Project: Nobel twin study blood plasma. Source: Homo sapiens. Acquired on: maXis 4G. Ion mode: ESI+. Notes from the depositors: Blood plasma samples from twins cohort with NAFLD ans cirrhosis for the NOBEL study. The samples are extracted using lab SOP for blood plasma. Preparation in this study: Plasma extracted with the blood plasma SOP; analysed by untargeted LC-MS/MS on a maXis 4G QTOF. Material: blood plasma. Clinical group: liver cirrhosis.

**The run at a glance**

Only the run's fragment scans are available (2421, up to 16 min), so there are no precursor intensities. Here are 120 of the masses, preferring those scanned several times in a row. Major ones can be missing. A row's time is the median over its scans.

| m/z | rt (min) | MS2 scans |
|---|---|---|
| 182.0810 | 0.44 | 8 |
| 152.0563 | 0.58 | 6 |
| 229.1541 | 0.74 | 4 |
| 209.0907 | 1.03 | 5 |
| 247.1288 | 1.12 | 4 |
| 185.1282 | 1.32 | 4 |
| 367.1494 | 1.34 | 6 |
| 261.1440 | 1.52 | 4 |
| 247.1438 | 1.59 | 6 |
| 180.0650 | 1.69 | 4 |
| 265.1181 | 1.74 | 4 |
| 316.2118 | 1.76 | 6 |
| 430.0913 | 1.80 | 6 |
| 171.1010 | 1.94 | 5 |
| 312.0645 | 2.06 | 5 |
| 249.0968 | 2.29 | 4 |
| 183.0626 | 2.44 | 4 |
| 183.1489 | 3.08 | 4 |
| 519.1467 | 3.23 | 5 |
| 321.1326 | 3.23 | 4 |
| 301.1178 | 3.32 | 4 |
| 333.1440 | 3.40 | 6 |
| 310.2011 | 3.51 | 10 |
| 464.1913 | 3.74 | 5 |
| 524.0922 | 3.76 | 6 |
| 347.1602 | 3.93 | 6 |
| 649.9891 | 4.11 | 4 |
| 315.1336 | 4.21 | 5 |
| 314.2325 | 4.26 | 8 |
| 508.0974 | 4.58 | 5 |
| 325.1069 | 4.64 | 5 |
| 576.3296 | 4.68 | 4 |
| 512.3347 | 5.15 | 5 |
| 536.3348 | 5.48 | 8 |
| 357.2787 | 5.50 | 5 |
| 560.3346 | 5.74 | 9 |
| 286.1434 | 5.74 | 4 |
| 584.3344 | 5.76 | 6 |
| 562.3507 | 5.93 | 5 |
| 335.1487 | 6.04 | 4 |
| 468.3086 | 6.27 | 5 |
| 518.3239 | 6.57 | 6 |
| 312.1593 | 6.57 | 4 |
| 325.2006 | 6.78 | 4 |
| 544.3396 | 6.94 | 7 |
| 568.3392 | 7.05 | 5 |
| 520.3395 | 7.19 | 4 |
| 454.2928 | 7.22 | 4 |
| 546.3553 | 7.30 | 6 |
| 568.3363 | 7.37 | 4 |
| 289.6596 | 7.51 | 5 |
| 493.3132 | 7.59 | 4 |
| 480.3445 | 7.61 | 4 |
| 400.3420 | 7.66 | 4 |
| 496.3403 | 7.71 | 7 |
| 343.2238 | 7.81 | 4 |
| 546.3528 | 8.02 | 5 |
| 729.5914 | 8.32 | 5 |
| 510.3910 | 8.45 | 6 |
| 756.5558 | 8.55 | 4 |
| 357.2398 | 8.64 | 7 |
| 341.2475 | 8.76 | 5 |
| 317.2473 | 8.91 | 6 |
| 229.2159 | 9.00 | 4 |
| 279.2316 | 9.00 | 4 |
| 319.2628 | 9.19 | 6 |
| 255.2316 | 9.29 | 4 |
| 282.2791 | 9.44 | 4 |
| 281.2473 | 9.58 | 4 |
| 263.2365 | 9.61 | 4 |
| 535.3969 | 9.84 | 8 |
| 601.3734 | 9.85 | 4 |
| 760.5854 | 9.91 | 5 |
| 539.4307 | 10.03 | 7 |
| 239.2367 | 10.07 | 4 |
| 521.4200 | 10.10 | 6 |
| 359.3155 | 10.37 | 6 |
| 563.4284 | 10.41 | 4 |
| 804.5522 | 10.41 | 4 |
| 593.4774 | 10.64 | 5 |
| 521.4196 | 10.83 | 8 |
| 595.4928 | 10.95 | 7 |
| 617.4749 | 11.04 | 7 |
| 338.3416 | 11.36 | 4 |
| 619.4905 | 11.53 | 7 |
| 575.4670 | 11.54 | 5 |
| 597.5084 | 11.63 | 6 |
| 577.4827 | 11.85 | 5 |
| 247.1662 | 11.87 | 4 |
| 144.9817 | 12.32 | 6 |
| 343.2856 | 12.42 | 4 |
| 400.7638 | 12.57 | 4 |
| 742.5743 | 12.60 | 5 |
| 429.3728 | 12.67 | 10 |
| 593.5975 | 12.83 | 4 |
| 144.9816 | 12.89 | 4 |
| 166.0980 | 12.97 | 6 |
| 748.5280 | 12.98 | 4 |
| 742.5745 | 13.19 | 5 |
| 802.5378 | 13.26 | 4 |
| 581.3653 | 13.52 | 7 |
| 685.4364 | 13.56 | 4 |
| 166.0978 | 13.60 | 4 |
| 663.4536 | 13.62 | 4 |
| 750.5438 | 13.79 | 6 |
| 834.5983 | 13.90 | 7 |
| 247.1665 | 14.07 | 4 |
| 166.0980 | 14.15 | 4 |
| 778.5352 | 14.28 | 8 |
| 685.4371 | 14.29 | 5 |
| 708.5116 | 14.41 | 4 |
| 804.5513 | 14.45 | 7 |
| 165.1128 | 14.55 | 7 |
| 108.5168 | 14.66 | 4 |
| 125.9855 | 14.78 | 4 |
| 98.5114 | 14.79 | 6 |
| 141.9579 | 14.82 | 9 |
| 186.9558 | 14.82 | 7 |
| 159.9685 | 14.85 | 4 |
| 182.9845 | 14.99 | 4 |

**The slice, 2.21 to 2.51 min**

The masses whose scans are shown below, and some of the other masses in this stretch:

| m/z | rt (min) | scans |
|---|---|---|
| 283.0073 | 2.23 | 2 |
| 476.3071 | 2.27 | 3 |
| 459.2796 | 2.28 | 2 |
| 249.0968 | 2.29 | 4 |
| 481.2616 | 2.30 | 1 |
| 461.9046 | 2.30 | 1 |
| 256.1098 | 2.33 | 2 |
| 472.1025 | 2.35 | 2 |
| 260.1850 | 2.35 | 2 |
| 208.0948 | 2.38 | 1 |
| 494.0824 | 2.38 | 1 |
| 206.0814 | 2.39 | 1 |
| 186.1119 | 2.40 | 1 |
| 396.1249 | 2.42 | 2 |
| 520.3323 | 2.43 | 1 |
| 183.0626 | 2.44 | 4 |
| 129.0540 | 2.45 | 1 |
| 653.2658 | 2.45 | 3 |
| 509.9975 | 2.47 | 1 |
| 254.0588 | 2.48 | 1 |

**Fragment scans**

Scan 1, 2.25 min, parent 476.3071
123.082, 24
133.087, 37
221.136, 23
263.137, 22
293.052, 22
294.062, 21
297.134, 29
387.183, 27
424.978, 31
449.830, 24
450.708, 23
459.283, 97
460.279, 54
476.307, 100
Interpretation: Tentative composition C20H46NO11+. This scan alone may not settle the call. Some main peaks are unassigned, so the spectrum may be mixed.

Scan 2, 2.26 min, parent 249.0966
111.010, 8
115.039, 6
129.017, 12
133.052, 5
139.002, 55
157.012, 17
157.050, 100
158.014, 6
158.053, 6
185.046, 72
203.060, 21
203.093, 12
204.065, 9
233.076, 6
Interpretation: Low-mass fragments fit 115.039 C5H7O3+. No confident formula. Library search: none.

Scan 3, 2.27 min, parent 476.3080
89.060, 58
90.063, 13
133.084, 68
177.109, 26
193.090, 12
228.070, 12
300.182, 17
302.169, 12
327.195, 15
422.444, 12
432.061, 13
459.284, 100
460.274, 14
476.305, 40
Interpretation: Tentative composition C20H46NO11+. This scan alone may not settle the call.

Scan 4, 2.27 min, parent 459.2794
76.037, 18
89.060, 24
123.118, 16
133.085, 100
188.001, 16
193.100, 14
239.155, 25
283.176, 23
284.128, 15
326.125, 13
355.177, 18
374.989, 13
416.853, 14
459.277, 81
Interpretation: [M+H]+ of C20H42O11, probably decaethylene glycol, OCCOCCOCCOCCOCCOCCOCCOCCOCCOCCO.

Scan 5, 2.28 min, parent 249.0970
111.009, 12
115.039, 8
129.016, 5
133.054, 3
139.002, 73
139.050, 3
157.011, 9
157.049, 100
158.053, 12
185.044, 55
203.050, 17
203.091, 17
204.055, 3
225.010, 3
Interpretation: Neutral losses: CH2O2 to 203.091. Low-mass fragments fit 115.039 C5H7O3+. No confident formula. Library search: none.

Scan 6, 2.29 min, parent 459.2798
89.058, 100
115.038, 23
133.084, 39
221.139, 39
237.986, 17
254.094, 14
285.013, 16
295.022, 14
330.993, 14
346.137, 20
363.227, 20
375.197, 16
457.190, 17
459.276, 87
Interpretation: Tentative composition C20H43O11+. This scan alone may not settle the call. Some main peaks are unassigned, so the spectrum may be mixed.

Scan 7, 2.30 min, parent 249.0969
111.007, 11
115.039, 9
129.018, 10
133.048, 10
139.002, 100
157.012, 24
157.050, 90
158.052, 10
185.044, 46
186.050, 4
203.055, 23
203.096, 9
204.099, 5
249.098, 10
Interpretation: Likely formula C10H16O7 ([M+H]+, ion C10H17O7+). Confidence 0.97. Class: Carboxylic acids and derivatives.
Fragment ions: 111.007 C5H3O3+; 115.039 C5H7O3+; 129.018 C5H5O4+; 133.048 C5H9O4+; 157.050 C7H9O4+; 185.044 C8H9O5+; 203.055 C8H11O6+; 249.098 C10H17O7+ (precursor)

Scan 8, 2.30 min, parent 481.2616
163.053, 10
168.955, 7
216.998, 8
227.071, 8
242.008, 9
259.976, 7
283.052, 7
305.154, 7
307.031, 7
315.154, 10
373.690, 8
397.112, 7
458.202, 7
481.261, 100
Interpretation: Elutes with scan 4, and together they fit one molecule, C20H42O11, as [M+H]+ there and [M+Na]+ here. That would make the ion C20H42NaO11+.

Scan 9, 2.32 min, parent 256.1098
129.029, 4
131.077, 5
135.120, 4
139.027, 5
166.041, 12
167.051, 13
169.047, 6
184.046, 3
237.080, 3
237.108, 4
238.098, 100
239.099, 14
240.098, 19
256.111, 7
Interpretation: Tentatively Radafaxine, CC1NC(C)(C)COC1(O)c1cccc(Cl)c1 (C13H18ClNO2, [M+H]+). This scan alone may not settle the call. Confidence 0.52.
Ranked candidates for C13H18ClNO2 [M+H]+: Radafaxine, CC1NC(C)(C)COC1(O)c1cccc(Cl)c1: 0.52; hydroxybupropion, CC(NC(C)(C)CO)C(=O)c1cccc(Cl)c1: 0.24; 2-(4-chlorophenyl)-3,5,5-trimethylmorpholin-2-ol, CC1NC(C)(C)COC1(O)c1ccc(Cl)cc1: 0.04; something else: 0.20
Fragment ions: 166.041 C9H9ClN+; 238.098 C13H17ClNO+; 256.111 C13H19ClNO2+ (precursor)

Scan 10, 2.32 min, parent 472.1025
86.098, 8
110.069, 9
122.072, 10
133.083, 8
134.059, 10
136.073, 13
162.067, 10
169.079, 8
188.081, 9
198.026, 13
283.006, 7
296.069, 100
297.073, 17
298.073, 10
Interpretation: Likely formula C18H21N3O10S ([M+H]+, ion C18H22N3O10S+). This scan alone may not settle the call. Confidence 0.82.
Ranked candidates for C18H21N3O10S [M+H]+: CC(=O)Nc1ccc(S(=O)(=O)N(c2cc(C)on2)C2OC(C(=O)O)C(O)C(O)C2O)cc1 (in silico): 0.15; CC(=O)Nc1ccc(S(=O)(=O)Nc2cc(CC3OC(C(=O)O)C(O)C(O)C3O)on2)cc1 (in silico): 0.03; something else: 0.82
Fragment ions: 122.072 C8H10O+•; 134.059 C8H8NO+; 169.079 C8H13N2S+; 188.081 C10H10N3O+; 198.026 C7H6N2O5+•; 296.069 C12H14N3O4S+

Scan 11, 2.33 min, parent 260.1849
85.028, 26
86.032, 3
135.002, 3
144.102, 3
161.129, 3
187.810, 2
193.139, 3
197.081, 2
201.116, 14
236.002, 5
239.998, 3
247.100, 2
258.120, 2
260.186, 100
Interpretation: The ion is C13H26NO4+.

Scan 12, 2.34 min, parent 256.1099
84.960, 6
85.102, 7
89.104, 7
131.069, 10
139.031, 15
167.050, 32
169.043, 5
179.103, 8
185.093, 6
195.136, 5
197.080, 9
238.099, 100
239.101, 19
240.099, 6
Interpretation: Tentatively Radafaxine, CC1NC(C)(C)COC1(O)c1cccc(Cl)c1 (C13H18ClNO2, [M+H]+). Confidence 0.58.
Ranked candidates for C13H18ClNO2 [M+H]+: Radafaxine, CC1NC(C)(C)COC1(O)c1cccc(Cl)c1: 0.58; hydroxybupropion, CC(NC(C)(C)CO)C(=O)c1cccc(Cl)c1: 0.25; 2-(4-chlorophenyl)-3,5,5-trimethylmorpholin-2-ol, CC1NC(C)(C)COC1(O)c1ccc(Cl)cc1: 0.03; something else: 0.14
Fragment ions: 139.031 C8H8Cl+; 195.136 C12H19O2+; 238.099 C13H17ClNO+

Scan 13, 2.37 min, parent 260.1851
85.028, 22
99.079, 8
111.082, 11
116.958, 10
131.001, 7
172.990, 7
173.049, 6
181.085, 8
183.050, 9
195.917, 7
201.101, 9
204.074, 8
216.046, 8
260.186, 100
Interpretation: Tentative composition C13H26NO4+.

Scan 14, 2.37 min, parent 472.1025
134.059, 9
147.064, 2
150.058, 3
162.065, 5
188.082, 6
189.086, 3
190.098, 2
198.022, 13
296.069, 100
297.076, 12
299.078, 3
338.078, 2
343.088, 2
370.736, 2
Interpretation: Likely formula C18H21N3O10S ([M+H]+, ion C18H22N3O10S+). Confidence 0.89.
Ranked candidates for C18H21N3O10S [M+H]+: CC(=O)Nc1ccc(S(=O)(=O)N(c2cc(C)on2)C2OC(C(=O)O)C(O)C(O)C2O)cc1 (in silico): 0.18; CC(=O)Nc1ccc(S(=O)(=O)Nc2cc(CC3OC(C(=O)O)C(O)C(O)C3O)on2)cc1 (in silico): 0.03; something else: 0.79
Fragment ions: 134.059 C8H8NO+; 162.065 C8H8N3O+; 198.022 C8H8NO3S+; 296.069 C12H14N3O4S+; 297.076 C12H15N3O4S+•

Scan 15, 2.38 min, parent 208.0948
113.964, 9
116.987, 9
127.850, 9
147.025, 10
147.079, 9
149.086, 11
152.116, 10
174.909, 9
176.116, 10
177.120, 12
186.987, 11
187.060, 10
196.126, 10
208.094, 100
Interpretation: Tentative composition C9H15NNaO3+. Another ion of the same compound would help confirm this.

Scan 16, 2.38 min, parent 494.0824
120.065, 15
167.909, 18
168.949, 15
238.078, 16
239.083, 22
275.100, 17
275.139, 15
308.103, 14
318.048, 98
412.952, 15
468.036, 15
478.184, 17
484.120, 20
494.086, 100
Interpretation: Neutral losses: C6H8O6 to 318.048. Low-mass fragments fit 120.065 C4H10NO3+. No confident formula. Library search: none.

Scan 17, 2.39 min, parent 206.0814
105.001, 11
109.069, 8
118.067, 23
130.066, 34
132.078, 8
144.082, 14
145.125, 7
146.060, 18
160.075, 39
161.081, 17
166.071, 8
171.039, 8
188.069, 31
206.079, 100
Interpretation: Likely Indolelactic acid, O=C(O)C(O)Cc1c[nH]c2ccccc12 or a close isomer (C11H11NO3, [M+H]+).

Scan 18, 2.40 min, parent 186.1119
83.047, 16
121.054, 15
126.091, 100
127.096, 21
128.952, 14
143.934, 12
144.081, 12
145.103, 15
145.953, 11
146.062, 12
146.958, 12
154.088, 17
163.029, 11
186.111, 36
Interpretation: Likely formula C9H15NO3 ([M+H]+, ion C9H16NO3+). Some main peaks are unassigned, so the spectrum may be mixed.

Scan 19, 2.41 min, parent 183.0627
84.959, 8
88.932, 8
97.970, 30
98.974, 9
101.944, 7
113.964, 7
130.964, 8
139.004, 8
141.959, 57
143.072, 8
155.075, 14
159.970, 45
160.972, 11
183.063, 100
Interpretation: Likely inorganic or metal-containing ion. This scan alone may not settle the call. Confidence 0.78.

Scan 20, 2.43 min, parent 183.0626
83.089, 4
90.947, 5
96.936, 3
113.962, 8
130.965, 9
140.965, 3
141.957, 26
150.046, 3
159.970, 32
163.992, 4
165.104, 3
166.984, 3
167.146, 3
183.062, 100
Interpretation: Likely inorganic or metal-containing ion. This scan alone may not settle the call. Confidence 0.78.

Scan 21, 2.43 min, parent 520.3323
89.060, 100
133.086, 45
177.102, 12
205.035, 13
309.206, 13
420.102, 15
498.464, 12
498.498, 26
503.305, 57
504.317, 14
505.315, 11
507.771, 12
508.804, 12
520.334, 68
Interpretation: Neutral losses: NH3 to 503.305. Low-mass fragments fit 133.086 C6H13O3+, 89.060 C4H9O2+. No confident formula. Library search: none.

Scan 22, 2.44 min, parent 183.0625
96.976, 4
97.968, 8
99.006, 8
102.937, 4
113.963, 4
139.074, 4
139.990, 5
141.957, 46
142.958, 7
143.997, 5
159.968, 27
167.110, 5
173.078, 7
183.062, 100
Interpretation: Likely inorganic or metal-containing ion. This scan alone may not settle the call. Confidence 0.78.

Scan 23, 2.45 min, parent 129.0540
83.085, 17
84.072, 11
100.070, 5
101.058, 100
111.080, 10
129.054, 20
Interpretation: The ion is C6H9O3+. This scan alone may not settle the call.

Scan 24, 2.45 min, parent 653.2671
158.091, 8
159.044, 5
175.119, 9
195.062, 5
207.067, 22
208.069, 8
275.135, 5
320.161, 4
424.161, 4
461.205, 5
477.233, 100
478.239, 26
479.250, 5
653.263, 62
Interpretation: Neutral losses: C6H8O6 to 477.233. Low-mass fragments fit 158.091 C6H12N3O2+. No confident formula. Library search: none.

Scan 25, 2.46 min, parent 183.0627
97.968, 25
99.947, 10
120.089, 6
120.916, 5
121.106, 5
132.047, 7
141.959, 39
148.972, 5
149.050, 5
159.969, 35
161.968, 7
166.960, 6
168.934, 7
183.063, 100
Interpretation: Likely inorganic or metal-containing ion. This scan alone may not settle the call. Confidence 0.78.

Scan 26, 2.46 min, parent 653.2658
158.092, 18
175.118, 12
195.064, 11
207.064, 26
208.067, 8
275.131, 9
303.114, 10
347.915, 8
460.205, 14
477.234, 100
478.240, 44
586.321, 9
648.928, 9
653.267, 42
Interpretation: Neutral losses: C6H8O6 to 477.234. Low-mass fragments fit 158.092 C6H12N3O2+. No confident formula. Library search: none.

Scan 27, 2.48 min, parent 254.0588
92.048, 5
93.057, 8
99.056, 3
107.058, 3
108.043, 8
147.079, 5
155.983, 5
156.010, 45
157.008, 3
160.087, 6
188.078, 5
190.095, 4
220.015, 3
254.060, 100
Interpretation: The ion is C10H12N3O3S+. This scan alone may not settle the call.

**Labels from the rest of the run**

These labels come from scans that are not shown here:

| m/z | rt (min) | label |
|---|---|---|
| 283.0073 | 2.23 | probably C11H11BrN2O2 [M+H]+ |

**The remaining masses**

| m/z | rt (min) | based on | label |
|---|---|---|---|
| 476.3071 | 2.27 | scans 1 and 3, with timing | probably [M+NH4]+ of the molecule that gives 459.2796 (likely decaethylene glycol), usually a lab contaminant |
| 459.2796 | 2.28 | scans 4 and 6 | likely decaethylene glycol, C20H42O11 [M+H]+, usually a lab contaminant |
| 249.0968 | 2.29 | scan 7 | probably C10H16O7 [M+H]+ |
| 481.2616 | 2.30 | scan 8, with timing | probably [M+Na]+ of the molecule that gives 459.2796 (likely decaethylene glycol), usually a lab contaminant |
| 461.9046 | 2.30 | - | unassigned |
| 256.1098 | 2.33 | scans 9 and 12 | tentatively Radafaxine, C13H18ClNO2 [M+H]+ |
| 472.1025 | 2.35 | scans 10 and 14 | probably C18H21N3O10S [M+H]+ |
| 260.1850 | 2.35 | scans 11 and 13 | probably C13H26NO4+ |
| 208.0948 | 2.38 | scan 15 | tentatively C9H15NNaO3+ |
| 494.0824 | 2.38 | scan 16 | unassigned |
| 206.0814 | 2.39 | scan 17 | likely Indolelactic acid or an isomer, C11H11NO3 [M+H]+ |
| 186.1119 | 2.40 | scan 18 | probably C9H15NO3 [M+H]+ (the spectrum may be mixed) |
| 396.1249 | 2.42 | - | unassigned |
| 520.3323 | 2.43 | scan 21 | unassigned |
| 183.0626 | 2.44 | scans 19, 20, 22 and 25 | probably an inorganic or metal-containing ion |
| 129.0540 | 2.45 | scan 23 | probably C6H9O3+ |
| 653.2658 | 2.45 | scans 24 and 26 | unassigned |
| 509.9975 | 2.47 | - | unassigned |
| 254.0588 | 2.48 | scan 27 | probably C10H12N3O3S+ |

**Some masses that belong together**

- At 2.28 min, 3 masses probably come from one molecule, likely decaethylene glycol (C20H42O11), usually a lab contaminant: 459.2796 [M+H]+, 481.2616 [M+Na]+ and 476.3071 [M+NH4]+.